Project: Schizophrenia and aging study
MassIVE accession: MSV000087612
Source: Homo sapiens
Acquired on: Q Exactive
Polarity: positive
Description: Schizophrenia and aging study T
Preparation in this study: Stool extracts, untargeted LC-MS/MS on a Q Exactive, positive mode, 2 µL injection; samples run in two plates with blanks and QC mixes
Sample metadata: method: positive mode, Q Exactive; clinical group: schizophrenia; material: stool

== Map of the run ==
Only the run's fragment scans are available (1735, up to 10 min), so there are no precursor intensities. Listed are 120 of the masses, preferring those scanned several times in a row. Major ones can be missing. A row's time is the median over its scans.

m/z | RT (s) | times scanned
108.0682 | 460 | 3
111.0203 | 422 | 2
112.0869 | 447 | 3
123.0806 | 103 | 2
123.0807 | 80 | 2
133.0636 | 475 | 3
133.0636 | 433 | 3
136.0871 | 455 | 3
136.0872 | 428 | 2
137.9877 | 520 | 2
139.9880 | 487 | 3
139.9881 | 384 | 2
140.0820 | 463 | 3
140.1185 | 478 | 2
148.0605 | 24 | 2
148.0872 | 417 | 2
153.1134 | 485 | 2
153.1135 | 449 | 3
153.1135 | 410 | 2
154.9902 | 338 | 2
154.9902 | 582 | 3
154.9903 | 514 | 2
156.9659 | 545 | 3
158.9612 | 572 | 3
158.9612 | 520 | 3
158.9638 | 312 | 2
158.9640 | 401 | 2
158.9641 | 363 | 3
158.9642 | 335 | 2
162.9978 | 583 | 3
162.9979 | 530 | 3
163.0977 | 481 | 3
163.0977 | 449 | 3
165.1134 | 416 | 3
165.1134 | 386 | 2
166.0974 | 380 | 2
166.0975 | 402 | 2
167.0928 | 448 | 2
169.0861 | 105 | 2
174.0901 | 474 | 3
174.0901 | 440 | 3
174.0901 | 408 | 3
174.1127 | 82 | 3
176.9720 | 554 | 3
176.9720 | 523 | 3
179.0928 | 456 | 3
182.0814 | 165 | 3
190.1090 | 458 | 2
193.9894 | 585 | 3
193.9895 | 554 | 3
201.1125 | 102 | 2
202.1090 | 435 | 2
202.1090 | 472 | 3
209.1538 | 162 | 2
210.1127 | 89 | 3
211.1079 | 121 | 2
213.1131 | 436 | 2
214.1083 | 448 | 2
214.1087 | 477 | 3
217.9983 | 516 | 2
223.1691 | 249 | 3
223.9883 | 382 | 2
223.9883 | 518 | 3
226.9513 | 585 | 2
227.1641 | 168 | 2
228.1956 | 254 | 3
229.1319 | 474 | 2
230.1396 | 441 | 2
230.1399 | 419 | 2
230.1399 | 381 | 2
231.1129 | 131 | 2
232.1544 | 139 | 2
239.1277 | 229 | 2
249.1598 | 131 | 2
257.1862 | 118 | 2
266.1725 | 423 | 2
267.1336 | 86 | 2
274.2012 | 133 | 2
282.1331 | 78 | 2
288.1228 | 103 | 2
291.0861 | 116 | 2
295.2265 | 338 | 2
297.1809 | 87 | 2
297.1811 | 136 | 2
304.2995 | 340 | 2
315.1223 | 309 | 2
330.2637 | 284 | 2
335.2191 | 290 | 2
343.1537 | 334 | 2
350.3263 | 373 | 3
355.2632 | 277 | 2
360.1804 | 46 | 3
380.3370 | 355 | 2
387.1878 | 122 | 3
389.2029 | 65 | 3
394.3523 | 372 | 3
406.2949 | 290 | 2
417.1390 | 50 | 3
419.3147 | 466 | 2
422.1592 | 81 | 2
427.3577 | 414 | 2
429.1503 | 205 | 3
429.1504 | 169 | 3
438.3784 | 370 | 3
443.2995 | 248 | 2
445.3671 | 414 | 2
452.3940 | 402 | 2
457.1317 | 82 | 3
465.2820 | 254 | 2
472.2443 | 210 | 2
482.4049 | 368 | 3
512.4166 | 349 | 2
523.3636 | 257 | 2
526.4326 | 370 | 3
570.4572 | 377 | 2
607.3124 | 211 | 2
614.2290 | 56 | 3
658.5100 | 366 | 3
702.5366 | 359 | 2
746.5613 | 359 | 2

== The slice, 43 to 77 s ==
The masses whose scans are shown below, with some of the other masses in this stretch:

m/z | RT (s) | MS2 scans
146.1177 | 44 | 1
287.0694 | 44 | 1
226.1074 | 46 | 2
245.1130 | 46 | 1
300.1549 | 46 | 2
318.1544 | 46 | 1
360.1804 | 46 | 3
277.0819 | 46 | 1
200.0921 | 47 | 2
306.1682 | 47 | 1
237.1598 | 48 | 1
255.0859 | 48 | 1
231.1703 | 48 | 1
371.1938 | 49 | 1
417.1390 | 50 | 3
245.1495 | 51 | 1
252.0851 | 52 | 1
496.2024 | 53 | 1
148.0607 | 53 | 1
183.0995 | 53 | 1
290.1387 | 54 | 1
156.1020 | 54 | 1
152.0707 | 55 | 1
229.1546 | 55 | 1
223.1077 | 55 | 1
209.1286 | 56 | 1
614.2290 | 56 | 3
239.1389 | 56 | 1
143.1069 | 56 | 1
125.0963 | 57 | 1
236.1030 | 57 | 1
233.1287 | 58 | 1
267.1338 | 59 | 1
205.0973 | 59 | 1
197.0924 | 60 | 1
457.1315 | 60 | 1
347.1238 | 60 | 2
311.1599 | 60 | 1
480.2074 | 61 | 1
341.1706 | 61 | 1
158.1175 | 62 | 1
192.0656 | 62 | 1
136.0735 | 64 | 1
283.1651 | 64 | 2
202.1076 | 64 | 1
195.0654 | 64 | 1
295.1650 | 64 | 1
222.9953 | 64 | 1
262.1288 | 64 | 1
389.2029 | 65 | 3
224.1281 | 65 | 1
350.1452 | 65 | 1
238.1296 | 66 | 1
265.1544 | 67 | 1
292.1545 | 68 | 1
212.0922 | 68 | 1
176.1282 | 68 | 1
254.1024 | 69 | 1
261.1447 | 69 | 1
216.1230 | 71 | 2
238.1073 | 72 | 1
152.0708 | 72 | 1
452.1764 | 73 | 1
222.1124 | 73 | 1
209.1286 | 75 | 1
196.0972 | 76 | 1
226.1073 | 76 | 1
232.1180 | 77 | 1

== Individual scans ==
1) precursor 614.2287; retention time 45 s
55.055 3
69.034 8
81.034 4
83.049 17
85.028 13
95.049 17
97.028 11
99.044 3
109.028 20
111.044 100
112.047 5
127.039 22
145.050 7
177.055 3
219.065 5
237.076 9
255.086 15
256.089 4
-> The ion is C24H40NO17+.
Peaks:
  69.034 C4H5O+
  81.034 C5H5O+
  83.049 C5H7O+
  85.028 C4H5O2+
  95.049 C6H7O+
  97.028 C5H5O2+
  109.028 C6H5O2+
  111.044 C6H7O2+
  127.039 C6H7O3+
  145.050 C6H9O4+
  219.065 C12H11O4+
  237.076 C12H13O5+
  255.086 C12H15O6+

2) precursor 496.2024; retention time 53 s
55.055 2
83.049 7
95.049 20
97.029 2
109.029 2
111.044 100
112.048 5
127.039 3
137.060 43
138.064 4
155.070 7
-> Likely formula C20H30O13 ([M+NH4]+, ion C20H34NO13+).
Peaks:
  83.049 C5H7O+
  95.049 C6H7O+
  111.044 C6H7O2+
  137.060 C8H9O2+
  155.070 C8H11O3+

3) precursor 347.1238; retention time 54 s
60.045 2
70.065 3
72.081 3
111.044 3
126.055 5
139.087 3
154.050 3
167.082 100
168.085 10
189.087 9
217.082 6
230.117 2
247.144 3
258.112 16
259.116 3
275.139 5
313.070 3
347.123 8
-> Likely formula C17H18N2O6 ([M+H]+, ion C17H19N2O6+).
Peaks:
  126.055 C6H8NO2+
  167.082 C8H11N2O2+
  189.087 C7H13N2O4+
  217.082 C8H13N2O5+
  258.112 C15H16NO3+ loss of C2H3NO3
  275.139 C15H19N2O3+ loss of C2O3
  347.123 C17H19N2O6+ (precursor)

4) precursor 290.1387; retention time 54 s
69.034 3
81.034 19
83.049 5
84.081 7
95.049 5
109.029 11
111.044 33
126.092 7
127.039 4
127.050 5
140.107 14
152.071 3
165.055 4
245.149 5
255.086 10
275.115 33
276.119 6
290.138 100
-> The ion is C16H20NO4+.
Peaks:
  69.034 C4H5O+
  81.034 C5H5O+
  83.049 C5H7O+
  84.081 C5H10N+
  95.049 C6H7O+
  109.029 C6H5O2+
  111.044 C6H7O2+
  126.092 C7H12NO+
  127.039 C6H7O3+
  140.107 C8H14NO+
  152.071 C8H10NO2+
  165.055 C9H9O3+
  275.115 C15H17NO4+•
  290.138 C16H20NO4+ (precursor)

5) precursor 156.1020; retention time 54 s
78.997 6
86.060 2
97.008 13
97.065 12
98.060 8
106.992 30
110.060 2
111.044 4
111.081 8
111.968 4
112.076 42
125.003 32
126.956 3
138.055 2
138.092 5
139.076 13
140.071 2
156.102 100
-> The ion is C8H14NO2+.
Peaks:
  86.060 C4H8NO+ loss of C4H6O
  97.065 C6H9O+ loss of C2H5NO
  98.060 C5H8NO+ loss of C3H6O
  110.060 C6H8NO+ loss of C2H6O
  111.044 C6H7O2+ loss of C2H7N
  111.081 C7H11O+ loss of CH3NO
  112.076 C6H10NO+ loss of C2H4O
  138.092 C8H12NO+ loss of H2O
  139.076 C8H11O2+ loss of NH3
  140.071 C7H10NO2+ loss of CH4
  156.102 C8H14NO2+ (precursor)

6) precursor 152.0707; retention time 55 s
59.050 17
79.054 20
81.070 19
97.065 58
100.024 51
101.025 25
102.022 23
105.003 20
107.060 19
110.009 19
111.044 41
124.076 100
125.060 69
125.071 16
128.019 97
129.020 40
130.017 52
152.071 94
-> The ion is C8H10NO2+.

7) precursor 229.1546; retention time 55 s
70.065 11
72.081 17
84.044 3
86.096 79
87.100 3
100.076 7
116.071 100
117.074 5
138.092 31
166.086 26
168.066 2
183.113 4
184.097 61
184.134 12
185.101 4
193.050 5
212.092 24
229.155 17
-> Likely formula C11H20N2O3 ([M+H]+, ion C11H21N2O3+).
Ranked candidates for C11H20N2O3 [M+H]+:
  H-Ile-Pro-OH, CCC(C)C(N)C(=O)N1CCCC1C(=O)O: 9%
  Leucylproline, CC(C)CC(N)C(=O)N1CCCC1C(=O)O: 7%
  1-[(2S)-2-aminohexanoyl]pyrrolidine-2-carboxylic acid, CCCCC(N)C(=O)N1CCCC1C(=O)O: 4%
  none of these: 80%
Peaks:
  70.065 C4H8N+
  72.081 C4H10N+
  86.096 C5H12N+
  100.076 C5H10NO+
  116.071 C5H10NO2+
  138.092 C8H12NO+ loss of C3H9NO2
  166.086 C9H12NO2+
  184.097 C9H14NO3+ loss of C2H7N
  184.134 C10H18NO2+ loss of CH3NO
  229.155 C11H21N2O3+ (precursor)

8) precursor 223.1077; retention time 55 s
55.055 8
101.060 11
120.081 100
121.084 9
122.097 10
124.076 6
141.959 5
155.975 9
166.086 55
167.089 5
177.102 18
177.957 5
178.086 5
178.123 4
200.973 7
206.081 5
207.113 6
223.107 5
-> Level 3: C11H14N2O3 | [M+H]+ | Glycyl-L-phenylalanine or isomer | NCC(=O)NC(Cc1ccccc1)C(=O)O. (Organic acids and derivatives / Carboxylic acids and derivatives).
Peaks:
  55.055 C4H7+
  101.060 C5H9O2+
  120.081 C8H10N+
  122.097 C8H12N+
  166.086 C9H12NO2+ loss of C2H3NO
  177.102 C10H13N2O+ loss of CH2O2
  178.086 C10H12NO2+ loss of CH3NO
  206.081 C11H12NO3+ loss of NH3
  223.107 C11H15N2O3+ (precursor)

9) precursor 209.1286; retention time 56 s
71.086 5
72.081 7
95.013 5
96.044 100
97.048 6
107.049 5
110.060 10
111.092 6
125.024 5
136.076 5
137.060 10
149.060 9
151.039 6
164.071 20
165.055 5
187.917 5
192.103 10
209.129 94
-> The ion is C11H17N2O2+.
Peaks:
  71.086 C5H11+
  72.081 C4H10N+
  95.013 C5H3O2+
  96.044 C5H6NO+
  107.049 C7H7O+
  110.060 C6H8NO+ loss of C5H9NO
  111.092 C6H11N2+ loss of C5H6O2
  136.076 C8H10NO+ loss of C3H7NO
  137.060 C8H9O2+ loss of C3H8N2
  149.060 C9H9O2+ loss of C2H8N2
  164.071 C9H10NO2+ loss of C2H7N
  192.103 C11H14NO2+ loss of NH3
  209.129 C11H17N2O2+ (precursor)

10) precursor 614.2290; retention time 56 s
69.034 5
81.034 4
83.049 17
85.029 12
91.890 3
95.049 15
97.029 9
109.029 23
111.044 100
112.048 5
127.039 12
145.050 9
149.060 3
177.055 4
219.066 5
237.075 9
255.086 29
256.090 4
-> The ion is C24H40NO17+.
Peaks:
  69.034 C4H5O+
  83.049 C5H7O+
  85.029 C4H5O2+
  95.049 C6H7O+
  97.029 C5H5O2+
  109.029 C6H5O2+
  111.044 C6H7O2+
  127.039 C6H7O3+
  145.050 C6H9O4+
  219.066 C12H11O4+
  237.075 C12H13O5+
  255.086 C12H15O6+

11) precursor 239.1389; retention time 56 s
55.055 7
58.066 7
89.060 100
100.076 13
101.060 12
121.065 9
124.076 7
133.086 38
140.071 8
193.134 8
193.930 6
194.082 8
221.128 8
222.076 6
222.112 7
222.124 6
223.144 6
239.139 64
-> The ion is C12H19N2O3+.
Ranked candidates for C12H18N2O3 [M+H]+:
  Secobarbital, C=CCC1(C(C)CCC)C(O)=NC(=O)N=C1O: 14%
  none of these: 86%
Peaks:
  55.055 C4H7+
  58.066 C3H8N+
  100.076 C5H10NO+
  101.060 C5H9O2+
  121.065 C8H9O+
  124.076 C7H10NO+
  140.071 C7H10NO2+ loss of C5H9NO
  193.134 C11H17N2O+ loss of CH2O2
  194.082 C10H12NO3+ loss of C2H7N
  221.128 C12H17N2O2+ loss of H2O
  222.112 C12H16NO3+ loss of NH3
  239.139 C12H19N2O3+ (precursor)

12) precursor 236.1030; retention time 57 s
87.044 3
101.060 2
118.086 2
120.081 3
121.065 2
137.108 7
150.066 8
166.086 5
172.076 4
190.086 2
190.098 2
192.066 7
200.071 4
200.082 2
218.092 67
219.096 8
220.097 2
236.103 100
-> Likely formula C11H13N3O3 ([M+H]+, ion C11H14N3O3+). Likely class: Carboxylic acids and derivatives.
Ranked candidates for C11H13N3O3 [M+H]+:
  4-[(2-oxo-1,3-dihydrobenzimidazol-5-yl)amino]butanoic acid, O=C(O)CCCNc1ccc2[nH]c(=O)[nH]c2c1: 49%
  none of these: 51%
Peaks:
  87.044 C4H7O2+
  120.081 C8H10N+
  137.108 C8H13N2+ loss of C3HNO3
  150.066 C7H8N3O+ loss of C4H6O2
  166.086 C9H12NO2+ loss of C2H2N2O
  192.066 C10H10NO3+ loss of CH4N2
  218.092 C11H12N3O2+ loss of H2O
  236.103 C11H14N3O3+ (precursor)

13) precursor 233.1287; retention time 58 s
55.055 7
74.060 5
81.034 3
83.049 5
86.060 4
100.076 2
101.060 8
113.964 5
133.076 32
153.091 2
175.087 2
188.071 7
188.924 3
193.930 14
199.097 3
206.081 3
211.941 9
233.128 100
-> Best ion formula, uncertain: C13H17N2O2+. A better scan would help confirm this.
Peaks:
  55.055 C4H7+
  74.060 C3H8NO+
  81.034 C5H5O+
  83.049 C5H7O+
  86.060 C4H8NO+
  100.076 C5H10NO+
  101.060 C5H9O2+
  133.076 C8H9N2+
  153.091 C9H13O2+ loss of C4H4N2
  175.087 C10H11N2O+ loss of C3H6O
  188.071 C11H10NO2+ loss of C2H7N
  233.128 C13H17N2O2+ (precursor)

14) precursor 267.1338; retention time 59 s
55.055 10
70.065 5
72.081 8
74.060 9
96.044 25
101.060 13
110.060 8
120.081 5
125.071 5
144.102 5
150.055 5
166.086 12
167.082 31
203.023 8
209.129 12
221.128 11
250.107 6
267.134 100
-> Likely formula C13H18N2O4 ([M+H]+, ion C13H19N2O4+).
Peaks:
  55.055 C4H7+
  70.065 C4H8N+
  72.081 C4H10N+
  74.060 C3H8NO+
  96.044 C5H6NO+
  101.060 C5H9O2+
  110.060 C6H8NO+
  120.081 C8H10N+
  125.071 C6H9N2O+
  144.102 C7H14NO2+
  150.055 C8H8NO2+
  166.086 C9H12NO2+
  167.082 C8H11N2O2+
  209.129 C11H17N2O2+ loss of C2H2O2
  221.128 C12H17N2O2+ loss of CH2O2
  250.107 C13H16NO4+ loss of NH3
  267.134 C13H19N2O4+ (precursor)

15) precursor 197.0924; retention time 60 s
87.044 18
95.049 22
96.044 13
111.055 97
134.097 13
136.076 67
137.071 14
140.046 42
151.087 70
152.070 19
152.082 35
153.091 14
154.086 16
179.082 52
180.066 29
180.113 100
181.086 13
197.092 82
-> Best ion formula, uncertain: C9H13N2O3+.
Peaks:
  87.044 C4H7O2+
  95.049 C6H7O+
  96.044 C5H6NO+
  111.055 C5H7N2O+ loss of C4H6O2
  136.076 C8H10NO+ loss of CH3NO2
  137.071 C7H9N2O+ loss of C2H4O2
  140.046 C7H8O3+•
  151.087 C8H11N2O+ loss of CH2O2
  152.070 C8H10NO2+ loss of CH3NO
  154.086 C8H12NO2+ loss of HNCO
  179.082 C9H11N2O2+ loss of H2O
  180.066 C9H10NO3+ loss of NH3
  197.092 C9H13N2O3+ (precursor)

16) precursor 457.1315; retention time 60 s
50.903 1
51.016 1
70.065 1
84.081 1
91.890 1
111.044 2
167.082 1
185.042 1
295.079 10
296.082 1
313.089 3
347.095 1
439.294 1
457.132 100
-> Neutral losses: C6H10O5 to 295.079. Small ions: 167.082 C8H11N2O2+, 111.044 C6H7O2+, 84.081 C5H10N+, 70.065 C4H8N+. Ranked ion formulas (unconfirmed): C16H21N6O10+, score 0.28.

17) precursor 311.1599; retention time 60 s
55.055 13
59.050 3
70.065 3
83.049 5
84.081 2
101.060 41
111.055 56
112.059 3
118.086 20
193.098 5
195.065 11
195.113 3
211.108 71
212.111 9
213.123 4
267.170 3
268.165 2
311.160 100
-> Best ion formula, uncertain: C15H23N2O5+. This ion alone may not settle the call.
Peaks:
  55.055 C4H7+
  83.049 C5H7O+
  101.060 C5H9O2+
  111.055 C5H7N2O+
  118.086 C5H12NO2+
  193.098 C10H13N2O2+
  195.065 C10H11O4+
  195.113 C10H15N2O2+
  211.108 C10H15N2O3+
  213.123 C10H17N2O3+ loss of C5H6O2
  311.160 C15H23N2O5+ (precursor)

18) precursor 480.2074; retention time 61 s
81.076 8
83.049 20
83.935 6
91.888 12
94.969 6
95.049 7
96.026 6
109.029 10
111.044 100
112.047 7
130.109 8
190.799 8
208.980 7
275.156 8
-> Best ion formula, uncertain: C20H34NO12+.
Ranked candidates for C20H30O12 [M+NH4]+:
  Forsythoside E, CC1OC(OCC2OC(OCCc3ccc(O)c(O)c3)C(O)C(O)C2O)C(O)C(O)C1O: 14%
  CC1OC(OCC2OC(Oc3cc(CCO)ccc3O)C(O)C(O)C2O)C(O)C(O)C1O: 5%
  Verbasoside, CC1OC(OC2C(O)C(CO)OC(OCCc3ccc(O)c(O)c3)C2O)C(O)C(O)C1O: 4%
  CC1OC(OC2C(OCCc3ccc(O)c(O)c3)OC(CO)C(O)C2O)C(O)C(O)C1O: 3%
  none of these: 74%
Peaks:
  83.049 C5H7O+
  95.049 C6H7O+
  109.029 C6H5O2+
  111.044 C6H7O2+

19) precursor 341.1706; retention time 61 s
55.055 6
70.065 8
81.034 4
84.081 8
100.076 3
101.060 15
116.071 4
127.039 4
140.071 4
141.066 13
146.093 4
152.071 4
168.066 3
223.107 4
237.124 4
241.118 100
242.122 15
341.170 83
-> Ranked ion formulas (unconfirmed): C16H25N2O6+, score 0.54. The first would be C16H24N2O6 as [M+H]+. Under C16H25N2O6+: assigned product ions: 241.118 C11H17N2O4+, 237.124 C12H17N2O3+, 141.066 C6H9N2O2+, 127.039 C6H7O3+, 116.071 C5H10NO2+, 101.060 C5H9O2+, 84.081 C5H10N+, 81.034 C5H5O+, 70.065 C4H8N+, 55.055 C4H7+.

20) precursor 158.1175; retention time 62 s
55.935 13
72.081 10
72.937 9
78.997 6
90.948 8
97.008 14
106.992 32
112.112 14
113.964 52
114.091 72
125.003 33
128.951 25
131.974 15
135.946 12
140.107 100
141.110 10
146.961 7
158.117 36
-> The ion is C8H16NO2+.

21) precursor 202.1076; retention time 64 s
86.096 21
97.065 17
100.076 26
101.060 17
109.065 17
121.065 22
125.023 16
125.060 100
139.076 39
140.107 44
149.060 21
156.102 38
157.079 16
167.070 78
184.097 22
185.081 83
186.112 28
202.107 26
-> The ion is C9H16NO4+.
Peaks:
  97.065 C6H9O+
  101.060 C5H9O2+
  109.065 C7H9O+ loss of C2H7NO3
  121.065 C8H9O+
  125.023 C6H5O3+
  125.060 C7H9O2+ loss of C2H7NO2
  139.076 C8H11O2+ loss of CH5NO2
  149.060 C9H9O2+ loss of 2 H2O + NH3
  156.102 C8H14NO2+ loss of CH2O2
  167.070 C9H11O3+ loss of H2O + NH3
  184.097 C9H14NO3+ loss of H2O
  185.081 C9H13O4+ loss of NH3
  202.107 C9H16NO4+ (precursor)

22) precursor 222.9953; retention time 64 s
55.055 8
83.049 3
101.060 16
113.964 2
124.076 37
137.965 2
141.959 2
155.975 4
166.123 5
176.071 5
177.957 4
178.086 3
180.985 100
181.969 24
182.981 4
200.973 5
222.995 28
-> C4H6N4O3S2, seen as [M+H]+; assigned to acetazolamide, CC(=O)Nc1nnc(S(N)(=O)=O)s1. Likely class: Azoles.
Ranked candidates for C4H6N4O3S2 [M+H]+:
  acetazolamide, CC(=O)Nc1nnc(S(N)(=O)=O)s1: 100%
  none of these: 0%

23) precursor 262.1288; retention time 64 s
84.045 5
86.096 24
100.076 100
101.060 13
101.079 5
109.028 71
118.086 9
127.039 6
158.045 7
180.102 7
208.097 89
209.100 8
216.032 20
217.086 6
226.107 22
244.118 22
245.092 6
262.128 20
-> Likely formula C11H19NO6 ([M+H]+, ion C11H20NO6+).
Ranked candidates for C11H19NO6 [M+H]+:
  CC(O)(CC(=O)O)CC(=O)NCCCCC(=O)O (in silico): 14%
  none of these: 86%
Peaks:
  84.045 C4H6NO+
  86.096 C5H12N+
  100.076 C5H10NO+
  101.060 C5H9O2+
  109.028 C6H5O2+
  118.086 C5H12NO2+
  127.039 C6H7O3+
  158.045 C6H8NO4+
  180.102 C10H14NO2+
  208.097 C11H14NO3+ loss of 3 H2O
  226.107 C11H16NO4+ loss of 2 H2O
  244.118 C11H18NO5+ loss of H2O
  262.128 C11H20NO6+ (precursor)

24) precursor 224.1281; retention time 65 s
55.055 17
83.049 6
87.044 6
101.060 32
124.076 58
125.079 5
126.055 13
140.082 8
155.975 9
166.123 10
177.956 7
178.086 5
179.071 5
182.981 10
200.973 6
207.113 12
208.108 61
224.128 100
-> Best ion formula, uncertain: C12H18NO3+.
Peaks:
  55.055 C4H7+
  83.049 C5H7O+
  87.044 C4H7O2+
  101.060 C5H9O2+
  124.076 C7H10NO+
  126.055 C6H8NO2+ loss of C6H10O
  166.123 C10H16NO+ loss of C2H2O2
  178.086 C10H12NO2+ loss of C2H6O
  179.071 C10H11O3+ loss of C2H7N
  224.128 C12H18NO3+ (precursor)

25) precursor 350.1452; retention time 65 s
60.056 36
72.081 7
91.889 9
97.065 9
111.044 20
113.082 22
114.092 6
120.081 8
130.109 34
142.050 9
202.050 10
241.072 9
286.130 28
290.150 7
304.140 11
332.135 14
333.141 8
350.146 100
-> Neutral losses: H2O to 332.135, CH2O2 to 304.140, CH2O2 + H2O to 286.130. Small ions: 142.050 C6H8NO3+, 120.081 C8H10N+, 114.092 C6H12NO+, 113.082 C4H9N4+, 111.044 C6H7O2+, 97.065 C6H9O+, 72.081 C4H10N+. Ranked ion formulas (unconfirmed): C15H20N5O5+, score 0.38.

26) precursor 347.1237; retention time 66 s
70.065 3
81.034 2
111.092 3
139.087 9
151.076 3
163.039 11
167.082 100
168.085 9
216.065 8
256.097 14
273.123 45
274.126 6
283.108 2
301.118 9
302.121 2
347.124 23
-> Likely formula C17H18N2O6 ([M+H]+, ion C17H19N2O6+).
Peaks:
  139.087 C7H11N2O+
  163.039 C9H7O3+
  167.082 C8H11N2O2+
  216.065 C12H10NO3+
  256.097 C15H14NO3+ loss of C2H5NO3
  273.123 C15H17N2O3+ loss of C2H2O3
  301.118 C16H17N2O4+ loss of CH2O2
  347.124 C17H19N2O6+ (precursor)

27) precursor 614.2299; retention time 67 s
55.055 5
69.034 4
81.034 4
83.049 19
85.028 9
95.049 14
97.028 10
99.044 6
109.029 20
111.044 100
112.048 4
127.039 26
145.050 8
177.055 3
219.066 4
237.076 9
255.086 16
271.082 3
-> Likely formula C24H36O17 ([M+NH4]+, ion C24H40NO17+).
Peaks:
  55.055 C4H7+
  83.049 C5H7O+
  85.028 C4H5O2+
  95.049 C6H7O+
  97.028 C5H5O2+
  99.044 C5H7O2+
  109.029 C6H5O2+
  111.044 C6H7O2+
  127.039 C6H7O3+
  145.050 C6H9O4+
  219.066 C12H11O4+
  237.076 C12H13O5+
  255.086 C12H15O6+

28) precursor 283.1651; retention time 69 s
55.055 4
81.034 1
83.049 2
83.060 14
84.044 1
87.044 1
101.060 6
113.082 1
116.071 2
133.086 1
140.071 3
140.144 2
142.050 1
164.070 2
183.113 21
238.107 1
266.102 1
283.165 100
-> Best ion formula, uncertain: C14H23N2O4+.
Peaks:
  55.055 C4H7+
  81.034 C5H5O+
  83.049 C5H7O+
  83.060 C4H7N2+
  84.044 C4H6NO+
  87.044 C4H7O2+
  101.060 C5H9O2+
  116.071 C5H10NO2+
  140.071 C7H10NO2+
  140.144 C9H18N+
  142.050 C6H8NO3+
  164.070 C9H10NO2+
  183.113 C9H15N2O2+
  238.107 C12H16NO4+ loss of C2H7N
  283.165 C14H23N2O4+ (precursor)

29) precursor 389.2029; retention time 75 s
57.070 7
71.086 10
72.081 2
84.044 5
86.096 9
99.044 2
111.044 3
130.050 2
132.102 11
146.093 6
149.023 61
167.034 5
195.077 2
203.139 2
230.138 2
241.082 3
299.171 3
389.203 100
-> Small ions: 146.093 C5H12N3O2+, 132.102 C6H14NO2+, 111.044 C6H7O2+, 86.096 C5H12N+, 84.044 C4H6NO+, 71.086 C5H11+, 57.070 C4H9+.

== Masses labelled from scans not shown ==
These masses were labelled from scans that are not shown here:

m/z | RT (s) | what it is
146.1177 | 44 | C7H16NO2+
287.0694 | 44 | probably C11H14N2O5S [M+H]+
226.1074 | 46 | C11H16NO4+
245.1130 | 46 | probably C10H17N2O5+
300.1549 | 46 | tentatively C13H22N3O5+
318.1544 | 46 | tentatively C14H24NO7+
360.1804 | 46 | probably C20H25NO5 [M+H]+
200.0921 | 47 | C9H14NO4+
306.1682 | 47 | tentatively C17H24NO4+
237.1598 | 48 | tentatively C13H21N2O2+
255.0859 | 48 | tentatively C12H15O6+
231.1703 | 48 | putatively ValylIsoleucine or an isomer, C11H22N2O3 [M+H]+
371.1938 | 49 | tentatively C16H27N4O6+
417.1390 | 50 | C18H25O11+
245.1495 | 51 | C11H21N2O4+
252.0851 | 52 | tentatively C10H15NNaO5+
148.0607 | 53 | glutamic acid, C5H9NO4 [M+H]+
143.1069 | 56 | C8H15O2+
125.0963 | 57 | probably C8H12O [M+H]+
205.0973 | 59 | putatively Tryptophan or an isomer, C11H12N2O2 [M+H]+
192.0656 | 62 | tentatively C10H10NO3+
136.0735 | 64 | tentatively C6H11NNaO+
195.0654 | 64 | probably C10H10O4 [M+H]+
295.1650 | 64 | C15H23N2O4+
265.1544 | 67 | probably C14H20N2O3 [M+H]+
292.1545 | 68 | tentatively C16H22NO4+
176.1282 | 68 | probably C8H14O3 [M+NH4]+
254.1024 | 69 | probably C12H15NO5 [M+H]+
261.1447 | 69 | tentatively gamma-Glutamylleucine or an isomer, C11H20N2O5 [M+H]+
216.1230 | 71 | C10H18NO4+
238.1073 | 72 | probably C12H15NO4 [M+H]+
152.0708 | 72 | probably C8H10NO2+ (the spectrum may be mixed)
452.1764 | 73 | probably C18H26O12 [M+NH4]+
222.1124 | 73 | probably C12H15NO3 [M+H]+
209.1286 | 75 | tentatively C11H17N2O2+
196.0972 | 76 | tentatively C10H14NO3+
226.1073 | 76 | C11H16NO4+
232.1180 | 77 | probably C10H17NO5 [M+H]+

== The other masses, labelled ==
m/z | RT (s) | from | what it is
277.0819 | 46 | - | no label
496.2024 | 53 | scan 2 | probably C20H30O13 [M+NH4]+
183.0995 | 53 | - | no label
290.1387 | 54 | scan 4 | C16H20NO4+
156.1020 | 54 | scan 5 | C8H14NO2+
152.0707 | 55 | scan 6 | probably C8H10NO2+
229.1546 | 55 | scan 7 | probably C11H20N2O3 [M+H]+
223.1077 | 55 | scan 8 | tentatively Glycyl-L-phenylalanine or an isomer, C11H14N2O3 [M+H]+
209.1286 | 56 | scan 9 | C11H17N2O2+
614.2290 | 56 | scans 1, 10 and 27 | probably C24H36O17 [M+NH4]+
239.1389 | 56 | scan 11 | C12H19N2O3+
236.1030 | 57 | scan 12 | probably C11H13N3O3 [M+H]+
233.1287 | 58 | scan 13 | tentatively C13H17N2O2+
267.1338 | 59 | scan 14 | probably C13H18N2O4 [M+H]+
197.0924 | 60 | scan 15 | tentatively C9H13N2O3+
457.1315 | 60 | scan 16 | no label
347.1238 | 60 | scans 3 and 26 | probably C17H18N2O6 [M+H]+
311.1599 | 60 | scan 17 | tentatively C15H23N2O5+
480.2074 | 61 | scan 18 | tentatively C20H34NO12+
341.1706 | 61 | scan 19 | no label
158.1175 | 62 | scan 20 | probably C8H16NO2+
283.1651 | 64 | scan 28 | tentatively C14H23N2O4+
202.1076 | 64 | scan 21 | C9H16NO4+
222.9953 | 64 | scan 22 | acetazolamide, C4H6N4O3S2 [M+H]+
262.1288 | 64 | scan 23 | probably C11H19NO6 [M+H]+
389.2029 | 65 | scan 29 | no label
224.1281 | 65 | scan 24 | tentatively C12H18NO3+
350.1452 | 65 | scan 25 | no label
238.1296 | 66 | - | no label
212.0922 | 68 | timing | probably [M+NH4]+ of the molecule that gives 195.0654 (C10H10O4)

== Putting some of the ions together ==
- At 64 s, 2 masses probably come from one molecule, C10H10O4: 195.0654 [M+H]+ and 212.0922 [M+NH4]+.